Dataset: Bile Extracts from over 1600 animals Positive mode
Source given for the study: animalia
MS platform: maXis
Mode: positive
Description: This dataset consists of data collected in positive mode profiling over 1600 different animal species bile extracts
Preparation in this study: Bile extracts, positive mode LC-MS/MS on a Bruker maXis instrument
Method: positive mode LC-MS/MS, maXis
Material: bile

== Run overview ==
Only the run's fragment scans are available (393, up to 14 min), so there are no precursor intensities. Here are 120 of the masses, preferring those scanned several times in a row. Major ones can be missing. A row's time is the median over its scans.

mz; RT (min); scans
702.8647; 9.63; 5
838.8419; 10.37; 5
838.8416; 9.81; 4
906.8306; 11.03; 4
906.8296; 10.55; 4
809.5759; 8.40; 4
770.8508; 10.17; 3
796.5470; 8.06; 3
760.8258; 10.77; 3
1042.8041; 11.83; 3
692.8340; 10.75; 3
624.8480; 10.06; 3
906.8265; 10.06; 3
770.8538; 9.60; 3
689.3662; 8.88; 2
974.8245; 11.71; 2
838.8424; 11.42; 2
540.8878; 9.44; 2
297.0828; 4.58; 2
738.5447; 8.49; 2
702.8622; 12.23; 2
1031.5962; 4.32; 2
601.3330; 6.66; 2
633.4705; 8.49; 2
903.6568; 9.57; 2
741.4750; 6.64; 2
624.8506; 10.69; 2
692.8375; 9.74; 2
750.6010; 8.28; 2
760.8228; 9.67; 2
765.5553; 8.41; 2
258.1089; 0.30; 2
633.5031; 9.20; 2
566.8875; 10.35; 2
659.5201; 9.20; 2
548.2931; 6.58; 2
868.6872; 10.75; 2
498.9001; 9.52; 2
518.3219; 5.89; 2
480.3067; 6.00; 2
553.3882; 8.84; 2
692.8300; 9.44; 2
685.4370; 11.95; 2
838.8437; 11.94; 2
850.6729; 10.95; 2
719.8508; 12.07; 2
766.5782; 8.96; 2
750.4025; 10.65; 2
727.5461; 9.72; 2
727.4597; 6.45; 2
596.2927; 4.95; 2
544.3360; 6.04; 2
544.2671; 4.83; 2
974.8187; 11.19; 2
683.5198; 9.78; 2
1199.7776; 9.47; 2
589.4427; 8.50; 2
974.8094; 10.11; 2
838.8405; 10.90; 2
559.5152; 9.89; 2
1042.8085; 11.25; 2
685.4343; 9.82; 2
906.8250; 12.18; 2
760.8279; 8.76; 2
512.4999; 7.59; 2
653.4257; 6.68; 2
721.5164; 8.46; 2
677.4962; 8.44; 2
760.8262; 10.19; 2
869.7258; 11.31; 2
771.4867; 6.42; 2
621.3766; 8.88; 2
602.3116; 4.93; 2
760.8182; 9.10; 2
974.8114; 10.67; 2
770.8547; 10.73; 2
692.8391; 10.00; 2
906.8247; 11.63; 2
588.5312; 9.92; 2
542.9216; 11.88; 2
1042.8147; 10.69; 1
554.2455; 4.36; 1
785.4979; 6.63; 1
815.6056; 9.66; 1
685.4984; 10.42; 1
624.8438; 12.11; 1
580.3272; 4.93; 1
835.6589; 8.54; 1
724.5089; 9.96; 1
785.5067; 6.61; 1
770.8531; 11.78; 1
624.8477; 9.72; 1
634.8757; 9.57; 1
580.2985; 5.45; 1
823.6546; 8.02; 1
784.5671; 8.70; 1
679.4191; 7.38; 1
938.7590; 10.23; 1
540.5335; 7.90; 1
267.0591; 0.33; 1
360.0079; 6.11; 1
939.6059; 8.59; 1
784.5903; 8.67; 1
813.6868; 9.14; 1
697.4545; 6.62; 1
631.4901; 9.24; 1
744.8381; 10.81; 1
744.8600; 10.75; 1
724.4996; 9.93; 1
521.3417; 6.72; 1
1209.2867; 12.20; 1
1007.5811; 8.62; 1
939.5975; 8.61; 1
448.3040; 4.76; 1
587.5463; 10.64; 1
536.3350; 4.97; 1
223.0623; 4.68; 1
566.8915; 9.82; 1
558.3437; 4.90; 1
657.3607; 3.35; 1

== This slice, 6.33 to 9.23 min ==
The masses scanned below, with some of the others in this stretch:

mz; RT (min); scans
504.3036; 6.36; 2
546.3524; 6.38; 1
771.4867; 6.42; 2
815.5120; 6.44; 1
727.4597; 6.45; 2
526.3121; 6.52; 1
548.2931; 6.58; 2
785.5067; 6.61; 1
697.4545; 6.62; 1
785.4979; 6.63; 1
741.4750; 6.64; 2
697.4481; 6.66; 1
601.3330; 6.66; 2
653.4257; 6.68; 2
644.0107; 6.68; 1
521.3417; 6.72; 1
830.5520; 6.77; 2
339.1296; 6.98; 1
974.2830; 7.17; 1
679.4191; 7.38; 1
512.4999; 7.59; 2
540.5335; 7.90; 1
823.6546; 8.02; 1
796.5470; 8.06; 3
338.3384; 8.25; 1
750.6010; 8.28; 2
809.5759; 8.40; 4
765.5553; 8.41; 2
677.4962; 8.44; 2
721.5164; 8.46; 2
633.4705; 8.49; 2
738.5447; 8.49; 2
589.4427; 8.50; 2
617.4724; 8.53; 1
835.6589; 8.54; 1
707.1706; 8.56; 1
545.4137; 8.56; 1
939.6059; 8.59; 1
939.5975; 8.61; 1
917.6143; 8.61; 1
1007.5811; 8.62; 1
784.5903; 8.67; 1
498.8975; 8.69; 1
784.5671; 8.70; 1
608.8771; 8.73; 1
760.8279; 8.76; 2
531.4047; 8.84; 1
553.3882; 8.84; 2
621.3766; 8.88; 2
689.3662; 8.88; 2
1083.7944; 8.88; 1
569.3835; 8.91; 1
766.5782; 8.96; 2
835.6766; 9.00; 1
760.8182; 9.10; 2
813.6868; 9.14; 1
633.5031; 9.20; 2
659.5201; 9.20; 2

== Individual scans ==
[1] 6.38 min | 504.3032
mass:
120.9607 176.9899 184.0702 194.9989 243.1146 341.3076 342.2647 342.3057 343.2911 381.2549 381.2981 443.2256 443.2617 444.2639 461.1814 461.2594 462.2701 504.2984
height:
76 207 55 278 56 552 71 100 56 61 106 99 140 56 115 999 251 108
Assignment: Composition C23H48NNaO7P+; not identified further. This scan alone may not settle the call.

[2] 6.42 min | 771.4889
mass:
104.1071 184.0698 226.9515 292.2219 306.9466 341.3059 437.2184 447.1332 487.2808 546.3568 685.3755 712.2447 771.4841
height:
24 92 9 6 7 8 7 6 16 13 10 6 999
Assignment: Tentatively the lipid PS 34:5 (C40H68NO10P, [M+NH4]+). This scan alone may not settle the call. Estimated probability 0.66.
Peak formulas, by exact mass:
  104.1071 = C5H14NO+
  546.3568 = C28H53NO7P+
  771.4841 = C40H72N2O10P+ precursor

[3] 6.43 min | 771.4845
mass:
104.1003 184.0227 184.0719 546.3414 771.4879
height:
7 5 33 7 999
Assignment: Tentatively the lipid PS 34:5 (C40H68NO10P, [M+NH4]+). This scan alone may not settle the call. Estimated probability 0.69.
Peak formulas, by exact mass:
  184.0227 = C7H6NO5+
  184.0719 = C5H15NO4P+
  771.4879 = C40H72N2O10P+ precursor

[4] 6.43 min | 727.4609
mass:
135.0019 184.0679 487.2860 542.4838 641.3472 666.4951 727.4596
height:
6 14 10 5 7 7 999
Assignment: Best ion formula, uncertain: C37H68NaO12+. This ion alone may not settle the call.

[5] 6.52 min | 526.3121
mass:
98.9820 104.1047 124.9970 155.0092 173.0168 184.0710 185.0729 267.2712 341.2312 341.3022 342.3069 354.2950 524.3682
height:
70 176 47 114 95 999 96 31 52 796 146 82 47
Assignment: Best ion formula, uncertain: C24H49NO9P+. This scan alone may not settle the call.

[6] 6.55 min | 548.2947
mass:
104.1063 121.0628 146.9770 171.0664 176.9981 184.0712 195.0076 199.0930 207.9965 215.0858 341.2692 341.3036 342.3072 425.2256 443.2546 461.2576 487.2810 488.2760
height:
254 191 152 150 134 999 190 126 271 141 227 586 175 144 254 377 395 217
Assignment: Best ion formula, uncertain: C24H48NNaO9P+. Estimated probability 0.76. Class: Glycerophospholipids.
Peak formulas, by exact mass:
  104.1063 = C5H14NO+
  121.0628 = C6H10NaO+
  199.0930 = C8H16NaO4+
  207.9965 = C3H8NNaO6P+
  215.0858 = C17H11+
  341.2692 = C20H37O4+
  341.3036 = C21H41O3+
  425.2256 = C17H39NaO8P+
  487.2810 = C23H45NaO7P+

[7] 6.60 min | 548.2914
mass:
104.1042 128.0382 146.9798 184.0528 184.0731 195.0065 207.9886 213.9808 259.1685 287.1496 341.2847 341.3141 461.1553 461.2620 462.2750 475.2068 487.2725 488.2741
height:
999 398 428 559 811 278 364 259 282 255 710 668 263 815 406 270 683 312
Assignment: Best ion formula, uncertain: C24H48NNaO9P+. Estimated probability 0.90. Class: Glycerophospholipids. This scan alone may not settle the call.
Peak formulas, by exact mass:
  146.9798 = C3HNO6+•
  259.1685 = C17H23O2+
  287.1496 = C14H23O6+
  475.2068 = C20H37NaO9P+

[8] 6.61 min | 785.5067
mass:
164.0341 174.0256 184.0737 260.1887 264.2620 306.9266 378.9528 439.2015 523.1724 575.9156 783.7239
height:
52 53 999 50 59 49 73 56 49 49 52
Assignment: Tentatively the lipid PS 35:5 (C41H70NO10P, [M+NH4]+). Estimated probability 0.65.
Peak formulas, by exact mass:
  164.0341 = C8H6NO3+
  184.0737 = C5H15NO4P+
  439.2015 = C21H32N2O6P+

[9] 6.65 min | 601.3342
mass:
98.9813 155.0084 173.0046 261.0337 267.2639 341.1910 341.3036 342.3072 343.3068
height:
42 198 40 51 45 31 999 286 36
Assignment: Likely the lipid LPI 18:0 (C27H53O12P, [M+H]+). This scan alone may not settle the call. Estimated probability 0.71.
Peak formulas, by exact mass:
  341.3036 = C21H41O3+

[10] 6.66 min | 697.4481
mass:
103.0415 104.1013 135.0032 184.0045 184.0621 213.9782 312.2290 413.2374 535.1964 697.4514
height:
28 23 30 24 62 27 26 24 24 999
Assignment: Best ion formula, uncertain: C36H66NaO11+. This ion alone may not settle the call.

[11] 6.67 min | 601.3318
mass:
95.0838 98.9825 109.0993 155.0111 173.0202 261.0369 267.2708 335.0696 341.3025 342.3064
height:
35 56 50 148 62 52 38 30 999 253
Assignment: Likely the lipid LPI 18:0 (C27H53O12P, [M+H]+). Estimated probability 0.78.
Peak formulas, by exact mass:
  155.0111 = C3H8O5P+
  173.0202 = C3H10O6P+
  261.0369 = C6H14O9P+
  341.3025 = C21H41O3+

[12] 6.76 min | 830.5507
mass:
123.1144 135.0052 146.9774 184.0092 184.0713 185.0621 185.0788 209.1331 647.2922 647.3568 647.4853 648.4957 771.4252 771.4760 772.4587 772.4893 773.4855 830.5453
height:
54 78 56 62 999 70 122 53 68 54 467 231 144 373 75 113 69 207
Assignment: Best ion formula, uncertain: C42H82NNaO11P+. Estimated probability 0.81.
Peak formulas, by exact mass:
  135.0052 = C5H4NaO3+
  184.0092 = C3H6NO8+
  185.0788 = C7H14NaO4+
  209.1331 = C16H17+
  647.3568 = C30H57NaO11P+
  771.4760 = C39H73NaO11P+
  830.5453 = C42H82NNaO11P+ precursor

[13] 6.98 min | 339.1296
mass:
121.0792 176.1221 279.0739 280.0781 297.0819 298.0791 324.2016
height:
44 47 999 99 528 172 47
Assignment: Best ion formula, uncertain: C17H18F3N2O2+. Estimated probability 0.65.
Structure candidates for C17H17F3N2O2 [M+H]+, most likely first:
  Cc1c(Nc2ncccc2C(=O)OC(C)C)cccc1C(F)(F)F, p=0.23
  other, p=0.77
Peak formulas, by exact mass:
  279.0739 = C14H10F3N2O+
  297.0819 = C14H12F3N2O2+

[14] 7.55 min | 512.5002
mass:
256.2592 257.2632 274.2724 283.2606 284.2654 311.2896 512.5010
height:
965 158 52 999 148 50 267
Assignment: Composition C32H66NO3+; not identified further. This scan alone may not settle the call. Some main peaks are unassigned, so the spectrum may be mixed.

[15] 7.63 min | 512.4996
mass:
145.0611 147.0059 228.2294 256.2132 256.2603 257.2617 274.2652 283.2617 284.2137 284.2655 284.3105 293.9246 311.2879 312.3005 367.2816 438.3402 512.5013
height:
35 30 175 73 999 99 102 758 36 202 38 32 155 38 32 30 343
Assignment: Composition C32H66NO3+; not identified further. This scan alone may not settle the call. Some main peaks are unassigned, so the spectrum may be mixed.

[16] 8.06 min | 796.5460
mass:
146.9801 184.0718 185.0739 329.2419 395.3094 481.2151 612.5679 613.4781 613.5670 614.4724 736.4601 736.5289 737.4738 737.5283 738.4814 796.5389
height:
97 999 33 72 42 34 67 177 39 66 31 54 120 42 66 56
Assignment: Likely formula C44H78NO9P ([M+H]+, ion C44H79NO9P+). This scan alone may not settle the call. Estimated probability 0.72.
Peak formulas, by exact mass:
  184.0718 = C5H15NO4P+
  612.5679 = C41H74NO2+
  736.5289 = C42H75NO7P+
  737.4738 = C41H70O9P+
  796.5389 = C44H79NO9P+ precursor

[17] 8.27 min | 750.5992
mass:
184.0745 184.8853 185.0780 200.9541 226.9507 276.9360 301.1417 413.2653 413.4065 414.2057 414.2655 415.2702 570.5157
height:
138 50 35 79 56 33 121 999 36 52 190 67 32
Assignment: Ranked ion formulas (unconfirmed): C48H80NO5+ 0.21.

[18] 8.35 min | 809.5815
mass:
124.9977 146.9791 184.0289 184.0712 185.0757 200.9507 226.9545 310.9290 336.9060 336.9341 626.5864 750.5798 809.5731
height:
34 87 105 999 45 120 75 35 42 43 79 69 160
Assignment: Best ion formula, uncertain: C45H82N2O8P+. This scan alone may not settle the call.

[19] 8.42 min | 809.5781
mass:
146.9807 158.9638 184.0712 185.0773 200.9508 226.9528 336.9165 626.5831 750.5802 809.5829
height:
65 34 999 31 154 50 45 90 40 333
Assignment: Best ion formula, uncertain: C45H82N2O8P+. This scan alone may not settle the call.

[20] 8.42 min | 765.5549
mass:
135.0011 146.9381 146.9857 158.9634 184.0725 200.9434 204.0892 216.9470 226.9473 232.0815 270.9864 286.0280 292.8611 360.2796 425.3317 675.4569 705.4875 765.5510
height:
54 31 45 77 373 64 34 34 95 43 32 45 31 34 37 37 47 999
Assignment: Likely the lipid SM 38:6;O3 (C43H77N2O7P, [M+H]+). Estimated probability 0.73.
Peak formulas, by exact mass:
  184.0725 = C5H15NO4P+
  705.4875 = C41H70O7P+
  765.5510 = C43H78N2O7P+ precursor

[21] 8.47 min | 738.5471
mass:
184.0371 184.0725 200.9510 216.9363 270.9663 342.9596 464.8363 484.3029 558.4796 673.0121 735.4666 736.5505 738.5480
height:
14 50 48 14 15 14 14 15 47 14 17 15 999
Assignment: Best ion formula, uncertain: C42H77NO7P+. This scan alone may not settle the call.

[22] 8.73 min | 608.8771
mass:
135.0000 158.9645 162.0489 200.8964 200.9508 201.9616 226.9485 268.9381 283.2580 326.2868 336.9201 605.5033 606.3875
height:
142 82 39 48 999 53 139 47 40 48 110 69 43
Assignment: Likely inorganic or metal-containing ion. Estimated probability 0.80.

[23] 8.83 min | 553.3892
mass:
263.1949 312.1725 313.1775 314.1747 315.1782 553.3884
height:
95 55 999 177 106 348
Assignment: Composition C30H58NaO5S+; not identified further. This ion alone may not settle the call. Some main peaks are unassigned, so the spectrum may be mixed.

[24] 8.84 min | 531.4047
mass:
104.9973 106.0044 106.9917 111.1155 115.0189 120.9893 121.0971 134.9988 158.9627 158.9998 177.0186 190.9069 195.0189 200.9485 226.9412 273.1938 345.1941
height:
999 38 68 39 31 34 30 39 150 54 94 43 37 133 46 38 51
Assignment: Tentatively Didodecyl 3,3'-sulphinylbispropionate, CCCCCCCCCCCCOC(=O)CC[S+]([O-])CCC(=O)OCCCCCCCCCCCC or a related isomer (C30H58O5S, [M+H]+). Estimated probability 0.57.

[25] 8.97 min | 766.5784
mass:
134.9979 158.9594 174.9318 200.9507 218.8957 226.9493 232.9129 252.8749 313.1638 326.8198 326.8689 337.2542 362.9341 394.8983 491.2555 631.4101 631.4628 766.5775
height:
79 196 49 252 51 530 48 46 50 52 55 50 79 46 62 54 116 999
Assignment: Best ion formula, uncertain: C44H81NO7P+. This scan alone may not settle the call.

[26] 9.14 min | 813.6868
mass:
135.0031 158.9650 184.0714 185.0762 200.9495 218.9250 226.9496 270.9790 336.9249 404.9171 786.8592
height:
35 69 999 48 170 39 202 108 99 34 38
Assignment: Fragments are those of a sphingomyelin. Mass fits SM 42:2;O2, C47H93N2O6P, as [M+H]+. Sum composition; the individual chains are not resolved.

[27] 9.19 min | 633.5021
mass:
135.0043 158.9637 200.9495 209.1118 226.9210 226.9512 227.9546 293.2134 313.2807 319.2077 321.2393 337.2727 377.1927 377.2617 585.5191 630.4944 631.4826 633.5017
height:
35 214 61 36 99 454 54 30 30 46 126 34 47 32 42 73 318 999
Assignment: Best ion formula, uncertain: C37H70NaO6+. This scan alone may not settle the call.

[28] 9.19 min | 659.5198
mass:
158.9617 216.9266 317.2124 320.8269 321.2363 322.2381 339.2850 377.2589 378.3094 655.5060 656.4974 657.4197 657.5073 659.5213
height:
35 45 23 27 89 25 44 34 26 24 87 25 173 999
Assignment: Composition C39H72NaO6+; not identified further. This scan alone may not settle the call.

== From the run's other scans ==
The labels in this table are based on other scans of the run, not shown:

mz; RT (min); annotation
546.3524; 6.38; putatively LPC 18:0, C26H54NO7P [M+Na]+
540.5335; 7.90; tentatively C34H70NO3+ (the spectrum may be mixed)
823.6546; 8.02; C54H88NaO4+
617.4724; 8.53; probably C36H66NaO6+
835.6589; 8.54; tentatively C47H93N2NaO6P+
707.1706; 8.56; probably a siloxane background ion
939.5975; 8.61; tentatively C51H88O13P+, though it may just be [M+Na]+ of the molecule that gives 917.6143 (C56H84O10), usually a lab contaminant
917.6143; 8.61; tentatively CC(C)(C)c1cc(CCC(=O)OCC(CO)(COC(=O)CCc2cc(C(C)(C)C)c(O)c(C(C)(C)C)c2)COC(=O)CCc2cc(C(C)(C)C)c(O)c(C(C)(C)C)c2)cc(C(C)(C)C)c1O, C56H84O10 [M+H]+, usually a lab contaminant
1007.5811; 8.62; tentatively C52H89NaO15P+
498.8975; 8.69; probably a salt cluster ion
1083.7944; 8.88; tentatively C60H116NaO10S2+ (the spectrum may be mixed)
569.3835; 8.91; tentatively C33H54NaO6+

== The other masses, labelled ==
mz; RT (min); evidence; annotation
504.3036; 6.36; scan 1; probably C23H48NNaO7P+
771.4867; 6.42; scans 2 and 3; tentatively PS 34:5, C40H68NO10P [M+NH4]+
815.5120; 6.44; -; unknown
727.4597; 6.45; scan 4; tentatively C37H68NaO12+
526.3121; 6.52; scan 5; tentatively C24H49NO9P+
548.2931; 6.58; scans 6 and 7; tentatively C24H48NNaO9P+
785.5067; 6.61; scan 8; tentatively PS 35:5, C41H70NO10P [M+NH4]+
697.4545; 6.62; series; probably a PEG-type polymer or detergent, one of a series with steps of C2H4O
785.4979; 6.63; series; probably a PEG-type polymer or detergent, one of a series with steps of C2H4O
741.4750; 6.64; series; probably a PEG-type polymer or detergent, one of a series with steps of C2H4O
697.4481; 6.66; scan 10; tentatively C36H66NaO11+, in a PEG-type series, so probably a contaminant
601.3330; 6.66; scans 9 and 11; likely LPI 18:0, C27H53O12P [M+H]+
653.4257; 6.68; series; probably a PEG-type polymer or detergent, one of a series with steps of C2H4O
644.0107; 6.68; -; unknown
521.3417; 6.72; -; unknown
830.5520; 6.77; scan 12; tentatively C42H82NNaO11P+
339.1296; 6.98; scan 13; tentatively C17H18F3N2O2+
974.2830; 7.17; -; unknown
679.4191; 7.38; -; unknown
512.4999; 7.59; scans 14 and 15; probably C32H66NO3+ (the spectrum may be mixed)
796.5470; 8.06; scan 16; probably C44H78NO9P [M+H]+
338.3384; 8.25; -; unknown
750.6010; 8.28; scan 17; unknown
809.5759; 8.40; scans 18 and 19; tentatively C45H82N2O8P+
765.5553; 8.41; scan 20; likely SM 38:6;O3, C43H77N2O7P [M+H]+
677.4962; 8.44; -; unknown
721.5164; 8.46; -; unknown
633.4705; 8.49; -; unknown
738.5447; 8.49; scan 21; tentatively C42H77NO7P+
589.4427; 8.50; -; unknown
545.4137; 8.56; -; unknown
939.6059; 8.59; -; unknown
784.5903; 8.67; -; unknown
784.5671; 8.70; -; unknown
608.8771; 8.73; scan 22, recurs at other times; probably an inorganic or metal-containing ion (perhaps background, or a peak's tail)
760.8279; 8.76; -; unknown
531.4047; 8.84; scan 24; tentatively Didodecyl 3,3'-sulphinylbispropionate or an isomer, C30H58O5S [M+H]+, usually a lab contaminant
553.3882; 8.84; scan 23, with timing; probably [M+Na]+ of the molecule that gives 531.4047 (tentatively Didodecyl 3,3'-sulphinylbispropionate or an isomer), usually a lab contaminant
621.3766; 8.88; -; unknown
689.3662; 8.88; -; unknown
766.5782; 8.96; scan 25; tentatively C44H81NO7P+
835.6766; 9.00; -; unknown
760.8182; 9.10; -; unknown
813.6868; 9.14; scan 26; SM 42:2;O2, C47H93N2O6P [M+H]+
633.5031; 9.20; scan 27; tentatively C37H70NaO6+
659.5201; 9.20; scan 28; probably C39H72NaO6+

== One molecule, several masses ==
- At 8.84 min, 2 masses probably come from one molecule, tentatively Didodecyl 3,3'-sulphinylbispropionate or an isomer (C30H58O5S), usually a lab contaminant: 531.4047 [M+H]+ and 553.3882 [M+Na]+.